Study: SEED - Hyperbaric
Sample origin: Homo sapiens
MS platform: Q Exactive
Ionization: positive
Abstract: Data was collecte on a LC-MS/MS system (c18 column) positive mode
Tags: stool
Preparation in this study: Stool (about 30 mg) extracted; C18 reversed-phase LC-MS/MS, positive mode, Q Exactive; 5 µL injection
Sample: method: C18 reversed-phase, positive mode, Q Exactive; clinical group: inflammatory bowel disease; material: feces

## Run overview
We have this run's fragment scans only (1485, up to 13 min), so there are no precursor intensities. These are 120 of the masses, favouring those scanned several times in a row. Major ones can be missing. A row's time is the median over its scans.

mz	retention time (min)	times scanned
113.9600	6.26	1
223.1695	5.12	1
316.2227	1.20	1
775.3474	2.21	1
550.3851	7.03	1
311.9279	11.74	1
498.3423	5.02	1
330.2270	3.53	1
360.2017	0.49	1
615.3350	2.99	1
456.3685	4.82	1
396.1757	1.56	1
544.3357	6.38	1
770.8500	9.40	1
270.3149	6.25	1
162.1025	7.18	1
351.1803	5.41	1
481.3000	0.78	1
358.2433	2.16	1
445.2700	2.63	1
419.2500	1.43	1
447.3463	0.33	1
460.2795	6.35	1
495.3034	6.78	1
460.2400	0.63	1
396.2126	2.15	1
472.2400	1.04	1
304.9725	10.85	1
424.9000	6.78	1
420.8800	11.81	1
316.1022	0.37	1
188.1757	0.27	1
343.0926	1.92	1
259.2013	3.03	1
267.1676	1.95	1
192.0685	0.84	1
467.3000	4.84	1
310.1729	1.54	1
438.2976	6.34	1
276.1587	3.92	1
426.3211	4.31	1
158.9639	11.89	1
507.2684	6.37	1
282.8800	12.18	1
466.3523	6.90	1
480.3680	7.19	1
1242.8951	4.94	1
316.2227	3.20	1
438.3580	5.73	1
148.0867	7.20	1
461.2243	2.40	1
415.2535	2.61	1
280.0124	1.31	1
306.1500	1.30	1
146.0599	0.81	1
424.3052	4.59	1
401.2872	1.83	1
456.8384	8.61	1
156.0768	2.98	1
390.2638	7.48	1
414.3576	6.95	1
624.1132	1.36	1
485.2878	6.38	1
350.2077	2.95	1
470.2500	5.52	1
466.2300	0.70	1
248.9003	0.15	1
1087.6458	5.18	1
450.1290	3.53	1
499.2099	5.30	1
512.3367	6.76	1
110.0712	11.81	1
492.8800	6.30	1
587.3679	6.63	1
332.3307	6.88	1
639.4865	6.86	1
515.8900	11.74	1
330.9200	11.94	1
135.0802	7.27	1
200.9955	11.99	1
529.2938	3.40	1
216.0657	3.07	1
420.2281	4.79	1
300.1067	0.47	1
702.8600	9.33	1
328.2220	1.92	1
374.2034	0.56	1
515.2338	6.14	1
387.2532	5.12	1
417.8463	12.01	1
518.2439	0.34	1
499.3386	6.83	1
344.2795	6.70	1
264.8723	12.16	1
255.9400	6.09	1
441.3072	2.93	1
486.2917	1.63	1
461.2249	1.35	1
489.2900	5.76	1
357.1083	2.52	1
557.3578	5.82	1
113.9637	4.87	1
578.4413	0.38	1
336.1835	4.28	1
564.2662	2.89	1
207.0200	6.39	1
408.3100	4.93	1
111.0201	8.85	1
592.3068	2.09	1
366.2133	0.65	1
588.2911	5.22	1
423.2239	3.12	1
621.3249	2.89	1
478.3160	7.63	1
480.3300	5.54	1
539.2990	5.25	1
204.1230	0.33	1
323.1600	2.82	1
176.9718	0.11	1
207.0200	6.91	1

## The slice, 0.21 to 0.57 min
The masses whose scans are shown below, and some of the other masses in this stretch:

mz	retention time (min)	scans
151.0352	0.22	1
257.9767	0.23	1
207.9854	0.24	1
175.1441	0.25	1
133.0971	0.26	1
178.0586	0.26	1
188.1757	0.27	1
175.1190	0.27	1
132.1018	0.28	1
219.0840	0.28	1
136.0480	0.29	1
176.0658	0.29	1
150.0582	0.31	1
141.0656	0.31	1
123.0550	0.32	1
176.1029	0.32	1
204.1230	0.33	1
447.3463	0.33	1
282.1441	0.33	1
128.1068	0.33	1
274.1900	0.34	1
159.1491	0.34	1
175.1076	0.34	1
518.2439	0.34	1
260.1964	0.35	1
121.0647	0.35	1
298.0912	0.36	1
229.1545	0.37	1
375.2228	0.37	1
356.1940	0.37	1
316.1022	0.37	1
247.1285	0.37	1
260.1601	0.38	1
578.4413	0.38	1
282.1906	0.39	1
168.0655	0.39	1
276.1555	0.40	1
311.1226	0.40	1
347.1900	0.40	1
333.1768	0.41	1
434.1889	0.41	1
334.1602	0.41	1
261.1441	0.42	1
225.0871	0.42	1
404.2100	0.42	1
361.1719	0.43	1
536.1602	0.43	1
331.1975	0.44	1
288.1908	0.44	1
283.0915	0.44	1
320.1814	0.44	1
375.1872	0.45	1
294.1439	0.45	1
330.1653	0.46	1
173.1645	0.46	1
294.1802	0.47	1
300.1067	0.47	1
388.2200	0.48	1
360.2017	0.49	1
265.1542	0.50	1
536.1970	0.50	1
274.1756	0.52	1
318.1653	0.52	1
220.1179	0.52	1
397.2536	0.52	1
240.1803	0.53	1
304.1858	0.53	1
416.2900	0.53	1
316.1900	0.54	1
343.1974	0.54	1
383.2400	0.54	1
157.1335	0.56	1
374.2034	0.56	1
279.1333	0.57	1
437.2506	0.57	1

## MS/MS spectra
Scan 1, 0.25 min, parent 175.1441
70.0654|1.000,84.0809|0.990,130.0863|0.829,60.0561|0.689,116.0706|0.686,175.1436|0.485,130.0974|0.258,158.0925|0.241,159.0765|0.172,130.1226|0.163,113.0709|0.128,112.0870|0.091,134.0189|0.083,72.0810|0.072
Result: The ion is C8H19N2O2+. Class: Carboxylic acids and derivatives.
Peaks:
70.0654: C4H8N+ (loss of C4H11NO2)
72.0810: C4H10N+ (loss of C4H9NO2)
84.0809: C5H10N+ (loss of C3H9NO2)
113.0709: C5H9N2O+
116.0706: C5H10NO2+ (loss of C3H9N)
130.0863: C6H12NO2+ (loss of C2H7N)
130.1226: C7H16NO+ (loss of CH3NO)
175.1436: C8H19N2O2+ (precursor)

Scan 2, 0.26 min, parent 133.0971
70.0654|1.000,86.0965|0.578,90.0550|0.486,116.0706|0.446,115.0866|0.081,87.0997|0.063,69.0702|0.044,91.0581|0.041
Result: The ion is C5H13N2O2+. Class: Carboxylic acids and derivatives.
Peaks:
70.0654: C4H8N+ (loss of CH5NO2)
90.0550: C3H8NO2+ (loss of C2H5N)
115.0866: C5H11N2O+ (loss of H2O)
116.0706: C5H10NO2+ (loss of NH3)

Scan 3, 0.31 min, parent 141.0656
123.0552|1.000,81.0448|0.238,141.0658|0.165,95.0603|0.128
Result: [M+H]+ of C6H8N2O2; best candidate, uncertain: imidazole propionate, O=C(O)CCc1c[nH]cn1. Class: Azoles.
Candidates for C6H8N2O2 [M+H]+, with the chance of each:
imidazole propionate, O=C(O)CCc1c[nH]cn1 (53%)
2-(1,2-dihydropyrazin-2-yl)acetic acid, O=C(O)CC1C=NC=CN1 (5%)
something else (42%)
Peaks:
81.0448: C4H5N2+ (loss of C2H4O2)
95.0603: C5H7N2+ (loss of CH2O2)
123.0552: C6H7N2O+ (loss of H2O)
141.0658: C6H9N2O2+ (precursor)

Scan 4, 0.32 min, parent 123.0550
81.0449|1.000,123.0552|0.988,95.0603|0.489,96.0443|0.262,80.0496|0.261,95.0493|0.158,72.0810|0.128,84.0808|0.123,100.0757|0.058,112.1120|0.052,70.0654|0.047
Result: Appears at about the same time as scan 3, and the two masses fit one molecule, C6H8N2O2, as [M+H]+ there and [M+H-H2O]+ here. The ion is then C6H7N2O+.
Candidates, with the chance of each:
2-Acetylpyrazine, CC(=O)c1cnccn1 as [M+H]+ (38%)
imidazole propionate, O=C(O)CCc1c[nH]cn1 as [M+H-H2O]+ (7%)
something else (55%)
Peaks:
80.0496: C5H6N+ (loss of HNCO)
81.0449: C4H5N2+ (loss of C2H2O)
95.0603: C5H7N2+ (loss of CO)
96.0443: C5H6NO+ (loss of HCN)
123.0552: C6H7N2O+ (precursor)

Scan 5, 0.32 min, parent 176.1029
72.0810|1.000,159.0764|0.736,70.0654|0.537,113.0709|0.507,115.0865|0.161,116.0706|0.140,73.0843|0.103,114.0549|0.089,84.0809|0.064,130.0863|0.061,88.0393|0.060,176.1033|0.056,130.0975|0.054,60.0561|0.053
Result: Likely Citrulline, NC(=O)NCCCC(N)C(=O)O (C6H13N3O3, [M+H]+). Class: Carboxylic acids and derivatives.
Candidates for C6H13N3O3 [M+H]+, with the chance of each:
Citrulline, NC(=O)NCCCC(N)C(=O)O (85%)
something else (15%)
Peaks:
70.0654: C4H8N+ (loss of C2H6N2O3)
72.0810: C4H10N+ (loss of C2H4N2O3)
84.0809: C5H10N+ (loss of CH4N2O3)
88.0393: C3H6NO2+ (loss of C3H8N2O)
113.0709: C5H9N2O+ (loss of CH5NO2)
114.0549: C5H8NO2+ (loss of CH6N2O)
115.0865: C5H11N2O+ (loss of CH3NO2)
116.0706: C5H10NO2+ (piece *CCCC(N)C(=O)O)
130.0975: C5H12N3O+ (loss of CH2O2)
159.0764: C6H11N2O3+ (loss of NH3)
176.1033: C6H14N3O3+ (precursor)

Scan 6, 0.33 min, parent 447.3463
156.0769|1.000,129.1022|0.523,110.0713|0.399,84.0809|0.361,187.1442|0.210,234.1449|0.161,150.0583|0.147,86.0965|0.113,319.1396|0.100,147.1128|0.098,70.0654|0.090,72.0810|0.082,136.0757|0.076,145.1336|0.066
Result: Low-mass fragments fit 156.0769 C6H10N3O2+, 147.1128 C6H15N2O2+, 145.1336 C7H17N2O+, 136.0757 C8H10NO+, 129.1022 C6H13N2O+, 110.0713 C5H8N3+, 86.0965 C5H12N+, 84.0809 C5H10N+, 72.0810 C4H10N+, 70.0654 C4H8N+. Formula: undetermined. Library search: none.

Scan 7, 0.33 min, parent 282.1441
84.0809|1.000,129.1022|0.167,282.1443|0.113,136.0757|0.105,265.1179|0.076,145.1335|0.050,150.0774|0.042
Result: Best ion formula, uncertain: C13H20N3O4+.
Peaks:
84.0809: C5H10N+ (loss of C8H10N2O4)
129.1022: C6H13N2O+ (loss of C7H7NO3)
136.0757: C8H10NO+ (loss of C5H10N2O3)
145.1335: C7H17N2O+ (loss of C6H3NO3)
265.1179: C13H17N2O4+ (loss of NH3)
282.1443: C13H20N3O4+ (precursor)

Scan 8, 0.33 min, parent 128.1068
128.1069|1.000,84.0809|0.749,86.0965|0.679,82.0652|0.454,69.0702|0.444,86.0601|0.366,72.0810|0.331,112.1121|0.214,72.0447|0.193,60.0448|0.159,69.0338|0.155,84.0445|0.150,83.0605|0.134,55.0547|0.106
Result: The ion is C7H14NO+. Possibly formed in the source.
Peaks:
55.0547: C4H7+ (loss of C3H7NO)
60.0448: C2H6NO+ (loss of C5H8)
69.0338: C4H5O+ (loss of C3H9N)
69.0702: C5H9+ (loss of C2H5NO)
72.0447: C3H6NO+ (loss of C4H8)
72.0810: C4H10N+ (loss of C3H4O)
82.0652: C5H8N+ (loss of C2H6O)
84.0445: C4H6NO+ (loss of C3H8)
84.0809: C5H10N+ (loss of C2H4O)
86.0601: C4H8NO+ (loss of C3H6)
86.0965: C5H12N+ (loss of C2H2O)
128.1069: C7H14NO+ (precursor)

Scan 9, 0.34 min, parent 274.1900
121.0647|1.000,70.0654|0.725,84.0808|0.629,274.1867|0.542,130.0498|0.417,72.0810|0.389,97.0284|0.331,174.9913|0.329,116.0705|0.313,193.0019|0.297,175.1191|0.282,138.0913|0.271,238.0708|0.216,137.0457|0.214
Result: Low-mass fragments fit 138.0913 C8H12NO+, 121.0647 C8H9O+, 84.0808 C5H10N+, 72.0810 C4H10N+, 70.0654 C4H8N+. Tentative formulas, best first: C16H24N3O+, score 0.17. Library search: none.

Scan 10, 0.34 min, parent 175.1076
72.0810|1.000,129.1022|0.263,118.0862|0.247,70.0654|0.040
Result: The ion is C7H15N2O3+. Class: Carboxylic acids and derivatives.
Peaks:
70.0654: C4H8N+ (loss of C3H7NO3)
72.0810: C4H10N+ (loss of C3H5NO3)
118.0862: C5H12NO2+ (loss of C2H3NO)
129.1022: C6H13N2O+ (loss of CH2O2)

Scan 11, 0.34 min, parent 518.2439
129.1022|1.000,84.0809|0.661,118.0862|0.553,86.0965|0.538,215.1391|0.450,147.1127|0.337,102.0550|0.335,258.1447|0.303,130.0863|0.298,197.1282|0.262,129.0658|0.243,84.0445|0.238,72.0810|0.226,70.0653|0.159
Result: Low-mass fragments fit 147.1127 C6H15N2O2+, 130.0863 C6H12NO2+, 129.1022 C6H13N2O+, 129.0658 C5H9N2O2+, 118.0862 C5H12NO2+, 102.0550 C4H8NO2+, 86.0965 C5H12N+, 84.0809 C5H10N+, 84.0445 C4H6NO+, 72.0810 C4H10N+, 70.0653 C4H8N+. Tentative formulas, best first: C33H32N3O3+, score 0.26. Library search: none.

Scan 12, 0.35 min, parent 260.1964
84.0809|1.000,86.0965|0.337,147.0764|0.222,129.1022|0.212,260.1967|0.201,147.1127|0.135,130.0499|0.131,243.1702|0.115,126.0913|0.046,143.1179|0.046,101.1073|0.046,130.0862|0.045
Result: The ion is C12H26N3O3+.
Peaks:
84.0809: C5H10N+ (loss of C7H16N2O3)
86.0965: C5H12N+ (loss of C7H14N2O3)
101.1073: C5H13N2+ (loss of C7H13NO3)
126.0913: C7H12NO+ (loss of C5H14N2O2)
129.1022: C6H13N2O+ (loss of C6H13NO2)
130.0499: C5H8NO3+ (loss of C7H18N2)
130.0862: C6H12NO2+ (loss of C6H14N2O)
143.1179: C7H15N2O+ (loss of C5H11NO2)
147.0764: C5H11N2O3+ (loss of C7H15N)
147.1127: C6H15N2O2+ (loss of C6H11NO)
243.1702: C12H23N2O3+ (loss of NH3)
260.1967: C12H26N3O3+ (precursor)

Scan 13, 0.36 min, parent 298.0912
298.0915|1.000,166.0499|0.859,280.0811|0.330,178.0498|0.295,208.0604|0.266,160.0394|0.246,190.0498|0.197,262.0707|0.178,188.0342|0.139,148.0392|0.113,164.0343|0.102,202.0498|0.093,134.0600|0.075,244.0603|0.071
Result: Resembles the [M+H]+ spectrum of a known compound (CC(O)(CC(Nc1cc(C(=O)O)ccc1O)C(=O)O)C(=O)O, m/z 314.0870); the precursor differs by -O. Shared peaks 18, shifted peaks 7. Formula C13H15NO7, [M+H]+. The scaffold is a hypothesis.
Peaks:
134.0600: C8H8NO+ (loss of C5H8O6)
148.0392: C8H6NO2+ (loss of C5H10O5)
160.0394: C9H6NO2+ (loss of C4H10O5)
164.0343: C8H6NO3+ (loss of C5H10O4)
166.0499: C8H8NO3+ (loss of C5H8O4)
178.0498: C9H8NO3+ (loss of C4H8O4)
190.0498: C10H8NO3+ (loss of C3H8O4)
208.0604: C10H10NO4+ (loss of C3H6O3)
244.0603: C13H10NO4+ (loss of 3 H2O)
262.0707: C13H12NO5+ (loss of 2 H2O)
280.0811: C13H14NO6+ (loss of H2O)
298.0915: C13H16NO7+ (precursor)

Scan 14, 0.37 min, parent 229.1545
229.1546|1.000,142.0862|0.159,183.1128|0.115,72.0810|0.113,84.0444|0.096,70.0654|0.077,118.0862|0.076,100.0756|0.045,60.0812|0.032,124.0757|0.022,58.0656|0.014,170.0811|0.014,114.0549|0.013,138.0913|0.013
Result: Likely Tmap, CC(C(=O)N1CCCC1C(=O)[O-])[N+](C)(C)C (C11H21N2O3, [M]+). Class: Carboxylic acids and derivatives.
Candidates for C11H20N2O3 [M]+, with the chance of each:
Tmap, CC(C(=O)N1CCCC1C(=O)[O-])[N+](C)(C)C (71%)
something else (29%)
Peaks:
58.0656: C3H8N+ (loss of C8H13NO3)
60.0812: C3H10N+ protonated trimethylamine
70.0654: C4H8N+ pyrrolinium (proline/pyrrolidine immonium)
72.0810: C4H10N+ (loss of C7H11NO3)
84.0444: C4H6NO+ (loss of C7H15NO2)
100.0756: C5H10NO+ (loss of C6H11NO2)
114.0549: C5H8NO2+ (loss of C6H13NO)
118.0862: C5H12NO2+ (loss of C6H9NO)
124.0757: C7H10NO+ (loss of C4H11NO2)
138.0913: C8H12NO+ (loss of C3H9NO2)
142.0862: C7H12NO2+ (loss of C4H9NO)
170.0811: C8H12NO3+ (loss of C3H9N)
183.1128: C9H15N2O2+ (loss of C2H6O)
229.1546: C11H21N2O3+ (precursor)

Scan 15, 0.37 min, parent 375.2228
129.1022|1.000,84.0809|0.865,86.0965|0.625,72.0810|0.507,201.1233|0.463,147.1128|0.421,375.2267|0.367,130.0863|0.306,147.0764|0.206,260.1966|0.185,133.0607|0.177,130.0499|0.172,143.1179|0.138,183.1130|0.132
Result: Tentatively Asp-Lys-Leu, CC(C)CC(NC(=O)C(CCCCN)NC(=O)C(N)CC(=O)O)C(=O)O or a related isomer (C16H30N4O6, [M+H]+).
Candidates for C16H30N4O6 [M+H]+, with the chance of each:
Asp-Lys-Leu, CC(C)CC(NC(=O)C(CCCCN)NC(=O)C(N)CC(=O)O)C(=O)O (7%)
Asp-Lys-Ile, CCC(C)C(NC(=O)C(CCCCN)NC(=O)C(N)CC(=O)O)C(=O)O (5%)
something else (88%)
Peaks:
72.0810: C4H10N+
84.0809: C5H10N+
86.0965: C5H12N+
129.1022: C6H13N2O+
130.0499: C5H8NO3+
130.0863: C6H12NO2+
133.0607: C4H9N2O3+
143.1179: C7H15N2O+
147.0764: C5H11N2O3+
147.1128: C6H15N2O2+
183.1130: C9H15N2O2+ (loss of C7H16N2O4)
201.1233: C9H17N2O3+ (loss of C7H14N2O3)
260.1966: C12H26N3O3+ (loss of C4H5NO3)
375.2267: C16H31N4O6+ (precursor)

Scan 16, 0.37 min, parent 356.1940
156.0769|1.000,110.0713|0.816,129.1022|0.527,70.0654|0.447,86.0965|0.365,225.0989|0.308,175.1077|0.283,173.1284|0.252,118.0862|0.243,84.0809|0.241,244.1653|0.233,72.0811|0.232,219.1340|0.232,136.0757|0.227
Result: C15H26N5O5+; most likely C15H25N5O5 as [M+H]+. No structure assigned.
Peaks:
70.0654: C4H8N+
72.0811: C4H10N+
84.0809: C5H10N+
86.0965: C5H12N+
110.0713: C5H8N3+
118.0862: C5H12NO2+
129.1022: C6H13N2O+
136.0757: C8H10NO+
156.0769: C6H10N3O2+
173.1284: C8H17N2O2+ (loss of C7H9N3O3)
175.1077: C7H15N2O3+ (loss of C8H11N3O2)
219.1340: C9H19N2O4+ (loss of C6H7N3O)
225.0989: C9H13N4O3+ (loss of C6H13NO2)
244.1653: C11H22N3O3+ (loss of C4H4N2O2)

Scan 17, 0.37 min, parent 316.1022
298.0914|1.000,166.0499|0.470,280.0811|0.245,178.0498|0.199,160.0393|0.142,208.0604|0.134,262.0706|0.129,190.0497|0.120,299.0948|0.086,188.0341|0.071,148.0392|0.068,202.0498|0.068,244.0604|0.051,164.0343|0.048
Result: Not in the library, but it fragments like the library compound (O=C(O)c1ccc(O)c(NCC(O)C(O)C(O)CO)c1) offset by +27.9949 = +CO. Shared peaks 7, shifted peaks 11. That gives C13H17NO8 ([M+H]+). The formula is firmer than the structure.
Peaks:
148.0392: C8H6NO2+ (loss of C5H12O6)
164.0343: C8H6NO3+ (loss of C5H12O5)
166.0499: C8H8NO3+ (loss of C5H10O5)
178.0498: C9H8NO3+ (loss of C4H10O5)
190.0497: C10H8NO3+
202.0498: C11H8NO3+
208.0604: C10H10NO4+ (loss of C3H8O4)
244.0604: C13H10NO4+
262.0706: C13H12NO5+ (loss of 3 H2O)
280.0811: C13H14NO6+ (loss of 2 H2O)
298.0914: C13H16NO7+ (loss of H2O)

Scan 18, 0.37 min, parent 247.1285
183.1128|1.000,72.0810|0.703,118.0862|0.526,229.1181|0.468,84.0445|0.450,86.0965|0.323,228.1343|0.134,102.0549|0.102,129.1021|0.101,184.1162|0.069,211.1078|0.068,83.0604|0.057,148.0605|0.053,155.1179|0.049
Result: Tentatively H-glu-val-oh, CC(C)C(NC(=O)C(N)CCC(=O)O)C(=O)O or a related isomer (C10H18N2O5, [M+H]+). Class: Carboxylic acids and derivatives.
Peaks:
72.0810: C4H10N+ (loss of C6H9NO5)
83.0604: C4H7N2+ (loss of C6H12O5)
84.0445: C4H6NO+ (loss of C6H13NO4)
86.0965: C5H12N+ (loss of C5H7NO5)
102.0549: C4H8NO2+ (loss of C6H11NO3)
118.0862: C5H12NO2+ (loss of C5H7NO3)
129.1021: C6H13N2O+ (loss of C4H6O4)
148.0605: C5H10NO4+ (loss of C5H9NO)
155.1179: C8H15N2O+ (loss of C2H4O4)
183.1128: C9H15N2O2+ (loss of CH2O2 + H2O)
211.1078: C10H15N2O3+ (loss of 2 H2O)
229.1181: C10H17N2O4+ (loss of H2O)

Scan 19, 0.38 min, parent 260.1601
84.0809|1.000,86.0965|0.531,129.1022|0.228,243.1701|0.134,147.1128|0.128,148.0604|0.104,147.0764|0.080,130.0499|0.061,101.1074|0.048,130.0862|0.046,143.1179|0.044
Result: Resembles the [M+H]+ spectrum of Lysylvaline (CC(C)C(NC(=O)C(N)CCCCN)C(=O)O, m/z 246.1812); the precursor differs by +O -H2. 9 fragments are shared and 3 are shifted. So [M+H]+ of C11H21N3O4. Reads as CH2 oxidized to a carbonyl. The scaffold is a hypothesis.
Peaks:
84.0809: C5H10N+ (loss of C6H12N2O4)
86.0965: C5H12N+ (loss of C6H10N2O4)
101.1074: C5H13N2+ (loss of C6H9NO4)
129.1022: C6H13N2O+ (loss of C5H9NO3)
130.0499: C5H8NO3+ (loss of C6H14N2O)
130.0862: C6H12NO2+ (loss of C5H10N2O2)
143.1179: C7H15N2O+ (loss of C4H7NO3)
147.1128: C6H15N2O2+ (loss of C5H7NO2)
148.0604: C5H10NO4+ (loss of C6H12N2)

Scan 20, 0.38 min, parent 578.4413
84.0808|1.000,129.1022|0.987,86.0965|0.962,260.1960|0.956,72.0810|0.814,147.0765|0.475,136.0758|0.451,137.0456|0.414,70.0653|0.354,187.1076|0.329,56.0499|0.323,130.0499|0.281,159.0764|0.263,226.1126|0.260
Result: Low-mass fragments fit 159.0764 C6H11N2O3+, 147.0765 C5H11N2O3+, 136.0758 C8H10NO+, 130.0499 C5H8NO3+, 129.1022 C6H13N2O+, 86.0965 C5H12N+, 84.0808 C5H10N+, 72.0810 C4H10N+, 70.0653 C4H8N+, 56.0499 C3H6N+. Formula: undetermined. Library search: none.

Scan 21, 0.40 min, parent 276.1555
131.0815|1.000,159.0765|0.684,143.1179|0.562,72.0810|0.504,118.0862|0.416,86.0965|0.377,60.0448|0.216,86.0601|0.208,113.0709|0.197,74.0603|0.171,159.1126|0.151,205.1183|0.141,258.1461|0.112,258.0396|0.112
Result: C11H22N3O5+; most likely C11H21N3O5 as [M+H]+. No structure assigned.
Candidates for C11H21N3O5 [M+H]+, with the chance of each:
Gly-Thr-Val, CC(C)C(NC(=O)C(NC(=O)CN)C(C)O)C(=O)O (29%)
Ser-Ala-Val, CC(NC(=O)C(N)CO)C(=O)NC(C(=O)O)C(C)C (13%)
Ala-Ser-Val, CC(N)C(=O)NC(CO)C(=O)NC(C(=O)O)C(C)C (3%)
something else (55%)
Peaks:
60.0448: C2H6NO+
72.0810: C4H10N+
74.0603: C3H8NO+
86.0601: C4H8NO+ (loss of C7H14N2O4)
86.0965: C5H12N+ (loss of C6H10N2O5)
113.0709: C5H9N2O+ (loss of C6H13NO4)
118.0862: C5H12NO2+ (loss of C6H10N2O3)
131.0815: C5H11N2O2+ (loss of C6H11NO3)
143.1179: C7H15N2O+ (loss of C4H7NO4)
159.0765: C6H11N2O3+ (loss of C5H11NO2)
159.1126: C7H15N2O2+ (loss of C4H7NO3)
205.1183: C8H17N2O4+ (loss of C3H5NO)
258.1461: C11H20N3O4+ (loss of H2O)

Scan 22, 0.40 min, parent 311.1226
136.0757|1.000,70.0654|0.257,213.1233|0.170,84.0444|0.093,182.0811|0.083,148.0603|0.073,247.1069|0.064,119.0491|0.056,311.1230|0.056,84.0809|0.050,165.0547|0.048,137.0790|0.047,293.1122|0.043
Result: C14H19N2O6+; most likely C14H18N2O6 as [M+H]+. No structure assigned.
Candidates for C14H18N2O6 [M+H]+, with the chance of each:
tyrosylglutamic acid, NC(Cc1ccc(O)cc1)C(=O)NC(CCC(=O)O)C(=O)O (49%)
something else (51%)
Peaks:
70.0654: C4H8N+
84.0444: C4H6NO+
84.0809: C5H10N+
119.0491: C8H7O+ (loss of C6H12N2O5)
136.0757: C8H10NO+ (loss of C6H9NO5)
148.0603: C5H10NO4+ (loss of C9H9NO2)
165.0547: C9H9O3+ (loss of C5H10N2O3)
182.0811: C9H12NO3+ (loss of C5H7NO3)
213.1233: C10H17N2O3+ (loss of C4H2O3)
247.1069: C13H15N2O3+ (loss of CH2O2 + H2O)
293.1122: C14H17N2O5+ (loss of H2O)
311.1230: C14H19N2O6+ (precursor)

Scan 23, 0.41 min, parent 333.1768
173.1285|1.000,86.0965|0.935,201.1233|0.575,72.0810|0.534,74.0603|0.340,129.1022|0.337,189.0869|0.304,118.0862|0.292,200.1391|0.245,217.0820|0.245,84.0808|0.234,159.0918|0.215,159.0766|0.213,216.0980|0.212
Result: C13H25N4O6+; most likely C13H24N4O6 as [M+H]+. No structure assigned.
Peaks:
72.0810: C4H10N+
74.0603: C3H8NO+
84.0808: C5H10N+
86.0965: C5H12N+
118.0862: C5H12NO2+
129.1022: C6H13N2O+
159.0766: C6H11N2O3+ (loss of C7H14N2O3)
159.0918: C10H11N2+
173.1285: C8H17N2O2+ (loss of C5H8N2O4)
189.0869: C7H13N2O4+ (loss of C6H12N2O2)
200.1391: C9H18N3O2+ (loss of C4H7NO4)
201.1233: C9H17N2O3+ (loss of C4H8N2O3)
216.0980: C8H14N3O4+ (loss of C5H11NO2)
217.0820: C8H13N2O5+ (loss of C5H12N2O)

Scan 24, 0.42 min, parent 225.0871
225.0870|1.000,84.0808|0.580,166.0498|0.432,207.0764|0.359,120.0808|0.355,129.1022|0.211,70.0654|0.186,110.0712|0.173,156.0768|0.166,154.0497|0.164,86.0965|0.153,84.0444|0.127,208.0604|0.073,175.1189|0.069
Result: C10H13N2O4+; most likely C10H12N2O4 as [M+H]+. No structure assigned.
Peaks:
70.0654: C4H8N+ (loss of C6H5NO4)
84.0444: C4H6NO+ (loss of C6H7NO3)
84.0808: C5H10N+ (loss of C5H3NO4)
120.0808: C8H10N+ (loss of C2H3NO4)
154.0497: C7H8NO3+ (loss of C3H5NO)
166.0498: C8H8NO3+ (loss of C2H5NO)
207.0764: C10H11N2O3+ (loss of H2O)
208.0604: C10H10NO4+ (loss of NH3)
225.0870: C10H13N2O4+ (precursor)

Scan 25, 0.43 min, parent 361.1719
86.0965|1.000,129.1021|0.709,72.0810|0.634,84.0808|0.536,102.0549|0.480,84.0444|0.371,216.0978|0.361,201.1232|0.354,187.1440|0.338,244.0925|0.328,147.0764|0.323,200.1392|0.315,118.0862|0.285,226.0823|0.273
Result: C14H25N4O7+; most likely C14H24N4O7 as [M+H]+. No structure assigned.
Peaks:
72.0810: C4H10N+
84.0444: C4H6NO+
84.0808: C5H10N+
86.0965: C5H12N+
102.0549: C4H8NO2+
118.0862: C5H12NO2+
129.1021: C6H13N2O+
147.0764: C5H11N2O3+
187.1440: C9H19N2O2+ (loss of C5H6N2O5)
200.1392: C9H18N3O2+ (loss of C5H7NO5)
201.1232: C9H17N2O3+ (loss of C5H8N2O4)
216.0978: C8H14N3O4+ (loss of C6H11NO3)
226.0823: C9H12N3O4+ (loss of C5H13NO3)
244.0925: C9H14N3O5+ (loss of C5H11NO2)

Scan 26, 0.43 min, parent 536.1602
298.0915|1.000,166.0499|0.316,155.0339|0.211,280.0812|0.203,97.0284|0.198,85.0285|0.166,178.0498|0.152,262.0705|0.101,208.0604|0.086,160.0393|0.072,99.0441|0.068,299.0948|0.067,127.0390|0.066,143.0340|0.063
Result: The ion is best explained as C21H30NO15+.
Peaks:
85.0285: C4H5O2+
97.0284: C5H5O2+
99.0441: C5H7O2+
127.0390: C6H7O3+
143.0340: C6H7O4+
155.0339: C7H7O4+
160.0393: C9H6NO2+
166.0499: C8H8NO3+
178.0498: C9H8NO3+
208.0604: C10H10NO4+
262.0705: C13H12NO5+
280.0812: C13H14NO6+
298.0915: C13H16NO7+

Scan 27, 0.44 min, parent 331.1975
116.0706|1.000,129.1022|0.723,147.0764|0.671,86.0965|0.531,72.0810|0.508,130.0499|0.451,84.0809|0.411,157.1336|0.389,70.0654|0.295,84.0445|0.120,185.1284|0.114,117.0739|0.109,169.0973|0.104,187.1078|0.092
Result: C14H27N4O5+; most likely C14H26N4O5 as [M+H]+. No structure assigned.
Candidates for C14H26N4O5 [M+H]+, with the chance of each:
Ala-Leu-Gln, CC(C)CC(NC(=O)C(C)N)C(=O)NC(CCC(N)=O)C(=O)O (10%)
Ile-Ala-Gln, CCC(C)C(N)C(=O)NC(C)C(=O)NC(CCC(N)=O)C(=O)O (6%)
Leu-Ala-Gln, CC(C)CC(N)C(=O)NC(C)C(=O)NC(CCC(N)=O)C(=O)O (5%)
Ala-Ile-Gln, CCC(C)C(NC(=O)C(C)N)C(=O)NC(CCC(N)=O)C(=O)O (5%)
something else (74%)
Peaks:
70.0654: C4H8N+
72.0810: C4H10N+
84.0445: C4H6NO+
84.0809: C5H10N+
86.0965: C5H12N+
116.0706: C5H10NO2+
129.1022: C6H13N2O+
130.0499: C5H8NO3+
147.0764: C5H11N2O3+ (loss of C9H16N2O2)
157.1336: C8H17N2O+ (loss of C6H10N2O4)
169.0973: C8H13N2O2+ (loss of C6H14N2O3)
185.1284: C9H17N2O2+ (loss of C5H10N2O3)
187.1078: C8H15N2O3+ (loss of C6H12N2O2)

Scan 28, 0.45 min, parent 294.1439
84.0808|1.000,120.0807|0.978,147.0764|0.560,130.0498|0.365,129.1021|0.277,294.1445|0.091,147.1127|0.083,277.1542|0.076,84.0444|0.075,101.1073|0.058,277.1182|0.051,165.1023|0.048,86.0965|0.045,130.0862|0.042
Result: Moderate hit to Phe-Gln, NC(=O)CCC(NC(=O)C(N)Cc1ccccc1)C(=O)O; C14H19N3O4 as [M+H]+. The formula is firmer than the structure. Class: Organic acids and derivatives > Carboxylic acids and derivatives.
Peaks:
84.0444: C4H6NO+
84.0808: C5H10N+
86.0965: C5H12N+
101.1073: C5H13N2+ (loss of C9H7NO4)
120.0807: C8H10N+ (loss of C6H10N2O4)
129.1021: C6H13N2O+ (loss of C8H7NO3)
130.0498: C5H8NO3+ (loss of C9H12N2O)
130.0862: C6H12NO2+ (loss of C8H8N2O2)
147.0764: C5H11N2O3+ (loss of C9H9NO)
147.1127: C6H15N2O2+ (loss of C8H5NO2)
165.1023: C9H13N2O+ (loss of C5H7NO3)
277.1182: C14H17N2O4+ (loss of NH3)
294.1445: C14H20N3O4+ (precursor)

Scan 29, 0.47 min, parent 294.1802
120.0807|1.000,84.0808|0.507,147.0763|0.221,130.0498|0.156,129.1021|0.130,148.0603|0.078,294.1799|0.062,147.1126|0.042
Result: C15H24N3O3+; most likely C15H23N3O3 as [M+H]+. No structure assigned. Class: Carboxylic acids and derivatives.
Candidates for C15H23N3O3 [M+H]+, with the chance of each:
phenylalanyllysine, NCCCCC(NC(=O)C(N)Cc1ccccc1)C(=O)O (39%)
Lysylphenylalanine, NCCCCC(N)C(=O)NC(Cc1ccccc1)C(=O)O (25%)
NC(CCCCNC(=O)C(N)Cc1ccccc1)C(=O)O (3%)
something else (33%)
Peaks:
84.0808: C5H10N+
120.0807: C8H10N+ (loss of C7H14N2O3)
129.1021: C6H13N2O+ (loss of C9H11NO2)
130.0498: C5H8NO3+ (loss of C10H16N2)
147.0763: C5H11N2O3+ (loss of C10H13N)
147.1126: C6H15N2O2+ (loss of C9H9NO)
294.1799: C15H24N3O3+ (precursor)

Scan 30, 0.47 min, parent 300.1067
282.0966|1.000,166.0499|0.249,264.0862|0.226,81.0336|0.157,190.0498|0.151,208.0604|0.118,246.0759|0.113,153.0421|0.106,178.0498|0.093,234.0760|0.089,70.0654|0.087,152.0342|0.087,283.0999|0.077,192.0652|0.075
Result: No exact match. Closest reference: a known compound, O=C(O)c1ccc(O)c(NCC(O)C(O)C(O)CO)c1 ([M+H]+ 288.1078), shifted by +12.0000 (+C). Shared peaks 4, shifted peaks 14. Formula C13H17NO7, [M+H]+. The formula is firmer than the structure.
Peaks:
81.0336: C5H5O+
153.0421: C7H7NO3+•
166.0499: C8H8NO3+ (loss of C5H10O4)
178.0498: C9H8NO3+ (loss of C4H10O4)
190.0498: C10H8NO3+
192.0652: C10H10NO3+ (loss of C3H8O4)
208.0604: C10H10NO4+ (loss of C3H8O3)
234.0760: C12H12NO4+
246.0759: C13H12NO4+ (loss of 3 H2O)
264.0862: C13H14NO5+ (loss of 2 H2O)
282.0966: C13H16NO6+ (loss of H2O)

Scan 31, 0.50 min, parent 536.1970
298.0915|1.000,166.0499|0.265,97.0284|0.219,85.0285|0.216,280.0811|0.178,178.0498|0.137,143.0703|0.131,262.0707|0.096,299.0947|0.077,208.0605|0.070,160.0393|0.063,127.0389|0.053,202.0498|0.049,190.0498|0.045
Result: Best ion formula, uncertain: C22H34NO14+. Another ion of the same compound would help confirm this.
Peaks:
85.0285: C4H5O2+
97.0284: C5H5O2+
127.0389: C6H7O3+
143.0703: C7H11O3+
160.0393: C9H6NO2+
166.0499: C8H8NO3+
178.0498: C9H8NO3+
190.0498: C10H8NO3+
202.0498: C11H8NO3+
208.0605: C10H10NO4+
262.0707: C13H12NO5+
280.0811: C13H14NO6+
298.0915: C13H16NO7+

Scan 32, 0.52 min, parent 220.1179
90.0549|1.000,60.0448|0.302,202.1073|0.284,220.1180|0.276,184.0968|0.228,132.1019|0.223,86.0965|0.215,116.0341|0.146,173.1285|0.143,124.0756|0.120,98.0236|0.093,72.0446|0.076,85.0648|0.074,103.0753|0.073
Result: C9H17NO5, [M+H]+: pantothenic acid or an isomer (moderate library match). CC(C)(CO)C(O)C(=O)NCCC(=O)O. Compound class: Organooxygen compounds.
Peaks:
72.0446: C3H6NO+ (loss of C6H12O4)
85.0648: C5H9O+ (loss of C4H9NO4)
86.0965: C5H12N+ (loss of C4H6O5)
90.0549: C3H8NO2+ (loss of C6H10O3)
98.0236: C4H4NO2+
103.0753: C5H11O2+ (loss of C4H7NO3)
116.0341: C4H6NO3+ (loss of C5H12O2)
124.0756: C7H10NO+
184.0968: C9H14NO3+ (loss of 2 H2O)
202.1073: C9H16NO4+ (loss of H2O)
220.1180: C9H18NO5+ (precursor)

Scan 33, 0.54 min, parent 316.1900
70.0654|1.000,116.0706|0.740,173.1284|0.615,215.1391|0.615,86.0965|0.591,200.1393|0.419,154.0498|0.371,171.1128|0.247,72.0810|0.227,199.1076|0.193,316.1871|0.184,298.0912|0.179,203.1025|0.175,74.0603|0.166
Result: Best ion formula, uncertain: C19H26NO3+. Class: Carboxylic acids and derivatives.
Peaks:
70.0654: C4H8N+
72.0810: C4H10N+
74.0603: C3H8NO+
86.0965: C5H12N+
116.0706: C5H10NO2+
154.0498: C7H8NO3+ (loss of C12H18)
316.1871: C19H26NO3+ (precursor)

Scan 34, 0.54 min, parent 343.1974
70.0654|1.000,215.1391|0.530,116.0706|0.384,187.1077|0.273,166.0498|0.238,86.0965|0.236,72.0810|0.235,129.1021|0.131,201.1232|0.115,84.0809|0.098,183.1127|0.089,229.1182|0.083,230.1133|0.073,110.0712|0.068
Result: Tentatively Leu-Asn-Pro, CC(C)CC(N)C(=O)NC(CC(N)=O)C(=O)N1CCCC1C(=O)O or a related isomer (C15H26N4O5, [M+H]+).
Candidates for C15H26N4O5 [M+H]+, with the chance of each:
Leu-Asn-Pro, CC(C)CC(N)C(=O)NC(CC(N)=O)C(=O)N1CCCC1C(=O)O (38%)
Ile-Asn-Pro, CCC(C)C(N)C(=O)NC(CC(N)=O)C(=O)N1CCCC1C(=O)O (7%)
something else (55%)
Peaks:
70.0654: C4H8N+
72.0810: C4H10N+
84.0809: C5H10N+
86.0965: C5H12N+
110.0712: C5H8N3+
116.0706: C5H10NO2+
129.1021: C6H13N2O+
166.0498: C8H8NO3+ (loss of C7H19N3O2)
183.1127: C9H15N2O2+ (loss of C6H12N2O3)
187.1077: C8H15N2O3+ (loss of C7H12N2O2)
201.1232: C9H17N2O3+ (loss of C6H10N2O2)
215.1391: C10H19N2O3+ (loss of C5H8N2O2)
229.1182: C10H17N2O4+ (loss of C5H10N2O)
230.1133: C9H16N3O4+ (loss of C6H11NO)

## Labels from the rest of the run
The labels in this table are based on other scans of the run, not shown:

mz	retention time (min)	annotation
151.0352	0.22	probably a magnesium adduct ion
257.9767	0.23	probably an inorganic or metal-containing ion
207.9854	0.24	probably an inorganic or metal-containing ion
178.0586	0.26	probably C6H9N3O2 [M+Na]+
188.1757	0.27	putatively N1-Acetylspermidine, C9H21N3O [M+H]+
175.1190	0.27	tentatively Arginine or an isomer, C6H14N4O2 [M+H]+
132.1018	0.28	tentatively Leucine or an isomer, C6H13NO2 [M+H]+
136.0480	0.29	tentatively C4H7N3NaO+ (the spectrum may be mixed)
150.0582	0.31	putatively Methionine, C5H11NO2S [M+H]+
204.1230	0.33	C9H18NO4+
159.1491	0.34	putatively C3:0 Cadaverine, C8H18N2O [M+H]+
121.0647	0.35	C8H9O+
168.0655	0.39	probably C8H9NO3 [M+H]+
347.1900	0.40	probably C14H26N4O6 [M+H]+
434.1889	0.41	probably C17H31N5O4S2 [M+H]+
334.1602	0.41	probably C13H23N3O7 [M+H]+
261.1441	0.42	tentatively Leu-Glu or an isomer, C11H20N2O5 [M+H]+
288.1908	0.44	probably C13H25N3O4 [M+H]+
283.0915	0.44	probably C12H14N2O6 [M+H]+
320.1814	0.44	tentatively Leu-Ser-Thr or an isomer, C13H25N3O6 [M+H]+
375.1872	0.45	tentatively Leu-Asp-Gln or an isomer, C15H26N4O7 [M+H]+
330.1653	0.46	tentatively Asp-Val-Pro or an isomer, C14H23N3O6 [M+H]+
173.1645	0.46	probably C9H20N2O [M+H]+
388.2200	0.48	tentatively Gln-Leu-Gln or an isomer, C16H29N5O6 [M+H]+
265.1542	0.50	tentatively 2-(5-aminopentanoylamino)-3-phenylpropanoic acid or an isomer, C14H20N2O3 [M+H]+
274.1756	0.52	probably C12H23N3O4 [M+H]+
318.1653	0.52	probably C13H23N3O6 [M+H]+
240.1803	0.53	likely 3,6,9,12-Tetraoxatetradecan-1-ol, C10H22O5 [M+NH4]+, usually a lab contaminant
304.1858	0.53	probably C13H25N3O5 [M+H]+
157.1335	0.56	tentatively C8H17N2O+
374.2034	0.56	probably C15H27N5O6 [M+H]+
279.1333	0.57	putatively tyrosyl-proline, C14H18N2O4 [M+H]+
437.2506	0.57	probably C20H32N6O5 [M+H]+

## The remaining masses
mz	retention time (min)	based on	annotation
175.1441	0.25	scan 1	C8H19N2O2+
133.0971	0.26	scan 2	C5H13N2O2+
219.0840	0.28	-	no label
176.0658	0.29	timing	probably [M+2Na-H]+ of the molecule that gives 132.1018 (tentatively Leucine or an isomer)
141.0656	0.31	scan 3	tentatively imidazole propionate, C6H8N2O2 [M+H]+
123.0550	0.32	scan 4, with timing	probably [M+H-H2O]+ of the molecule that gives 141.0656 (tentatively imidazole propionate)
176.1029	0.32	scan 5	likely Citrulline, C6H13N3O3 [M+H]+
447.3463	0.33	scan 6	no label
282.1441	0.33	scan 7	tentatively C13H20N3O4+
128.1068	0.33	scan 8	C7H14NO+
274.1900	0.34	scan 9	no label
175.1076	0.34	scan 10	C7H15N2O3+
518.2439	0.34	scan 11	no label
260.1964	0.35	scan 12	C12H26N3O3+
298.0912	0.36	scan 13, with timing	probably [M+H-H2O]+ of the molecule that gives 316.1022 (C13H17NO8)
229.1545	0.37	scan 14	likely Tmap, C11H21N2O3 [M]+
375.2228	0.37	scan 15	tentatively Asp-Lys-Leu or an isomer, C16H30N4O6 [M+H]+
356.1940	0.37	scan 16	probably C15H25N5O5 [M+H]+
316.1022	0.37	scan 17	probably C13H17NO8 [M+H]+
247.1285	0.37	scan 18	tentatively H-glu-val-oh or an isomer, C10H18N2O5 [M+H]+
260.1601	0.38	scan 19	probably C11H21N3O4 [M+H]+
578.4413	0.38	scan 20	no label
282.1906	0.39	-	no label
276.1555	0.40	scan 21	probably C11H21N3O5 [M+H]+
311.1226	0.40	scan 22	probably C14H18N2O6 [M+H]+
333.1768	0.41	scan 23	probably C13H24N4O6 [M+H]+
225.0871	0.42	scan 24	probably C10H12N2O4 [M+H]+
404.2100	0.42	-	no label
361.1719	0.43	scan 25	probably C14H24N4O7 [M+H]+
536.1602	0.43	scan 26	C21H30NO15+
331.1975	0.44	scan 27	probably C14H26N4O5 [M+H]+
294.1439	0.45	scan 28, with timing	tentatively Phe-Gln or an isomer, C14H19N3O4 [M+H]+, though it may just be [M+H-2H2O]+ of the molecule that gives 330.1653 (tentatively Asp-Val-Pro or an isomer)
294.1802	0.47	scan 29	probably C15H23N3O3 [M+H]+
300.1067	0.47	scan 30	probably C13H17NO7 [M+H]+
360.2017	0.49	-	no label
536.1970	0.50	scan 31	tentatively C22H34NO14+
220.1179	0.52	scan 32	tentatively pantothenic acid or an isomer, C9H17NO5 [M+H]+
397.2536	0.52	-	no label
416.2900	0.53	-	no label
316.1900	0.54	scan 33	tentatively C19H26NO3+
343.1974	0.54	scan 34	tentatively Leu-Asn-Pro or an isomer, C15H26N4O5 [M+H]+
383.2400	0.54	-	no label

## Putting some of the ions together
- At 0.28 min, 2 masses probably come from one molecule, tentatively Leucine or an isomer (C6H13NO2): 132.1018 [M+H]+ and 176.0658 [M+2Na-H]+.
- At 0.31 min, 2 masses probably come from one molecule, tentatively imidazole propionate (C6H8N2O2): 141.0656 [M+H]+ and 123.0550 [M+H-H2O]+.
- At 0.37 min, 2 masses probably come from one molecule, C13H17NO8: 316.1022 [M+H]+ and 298.0912 [M+H-H2O]+.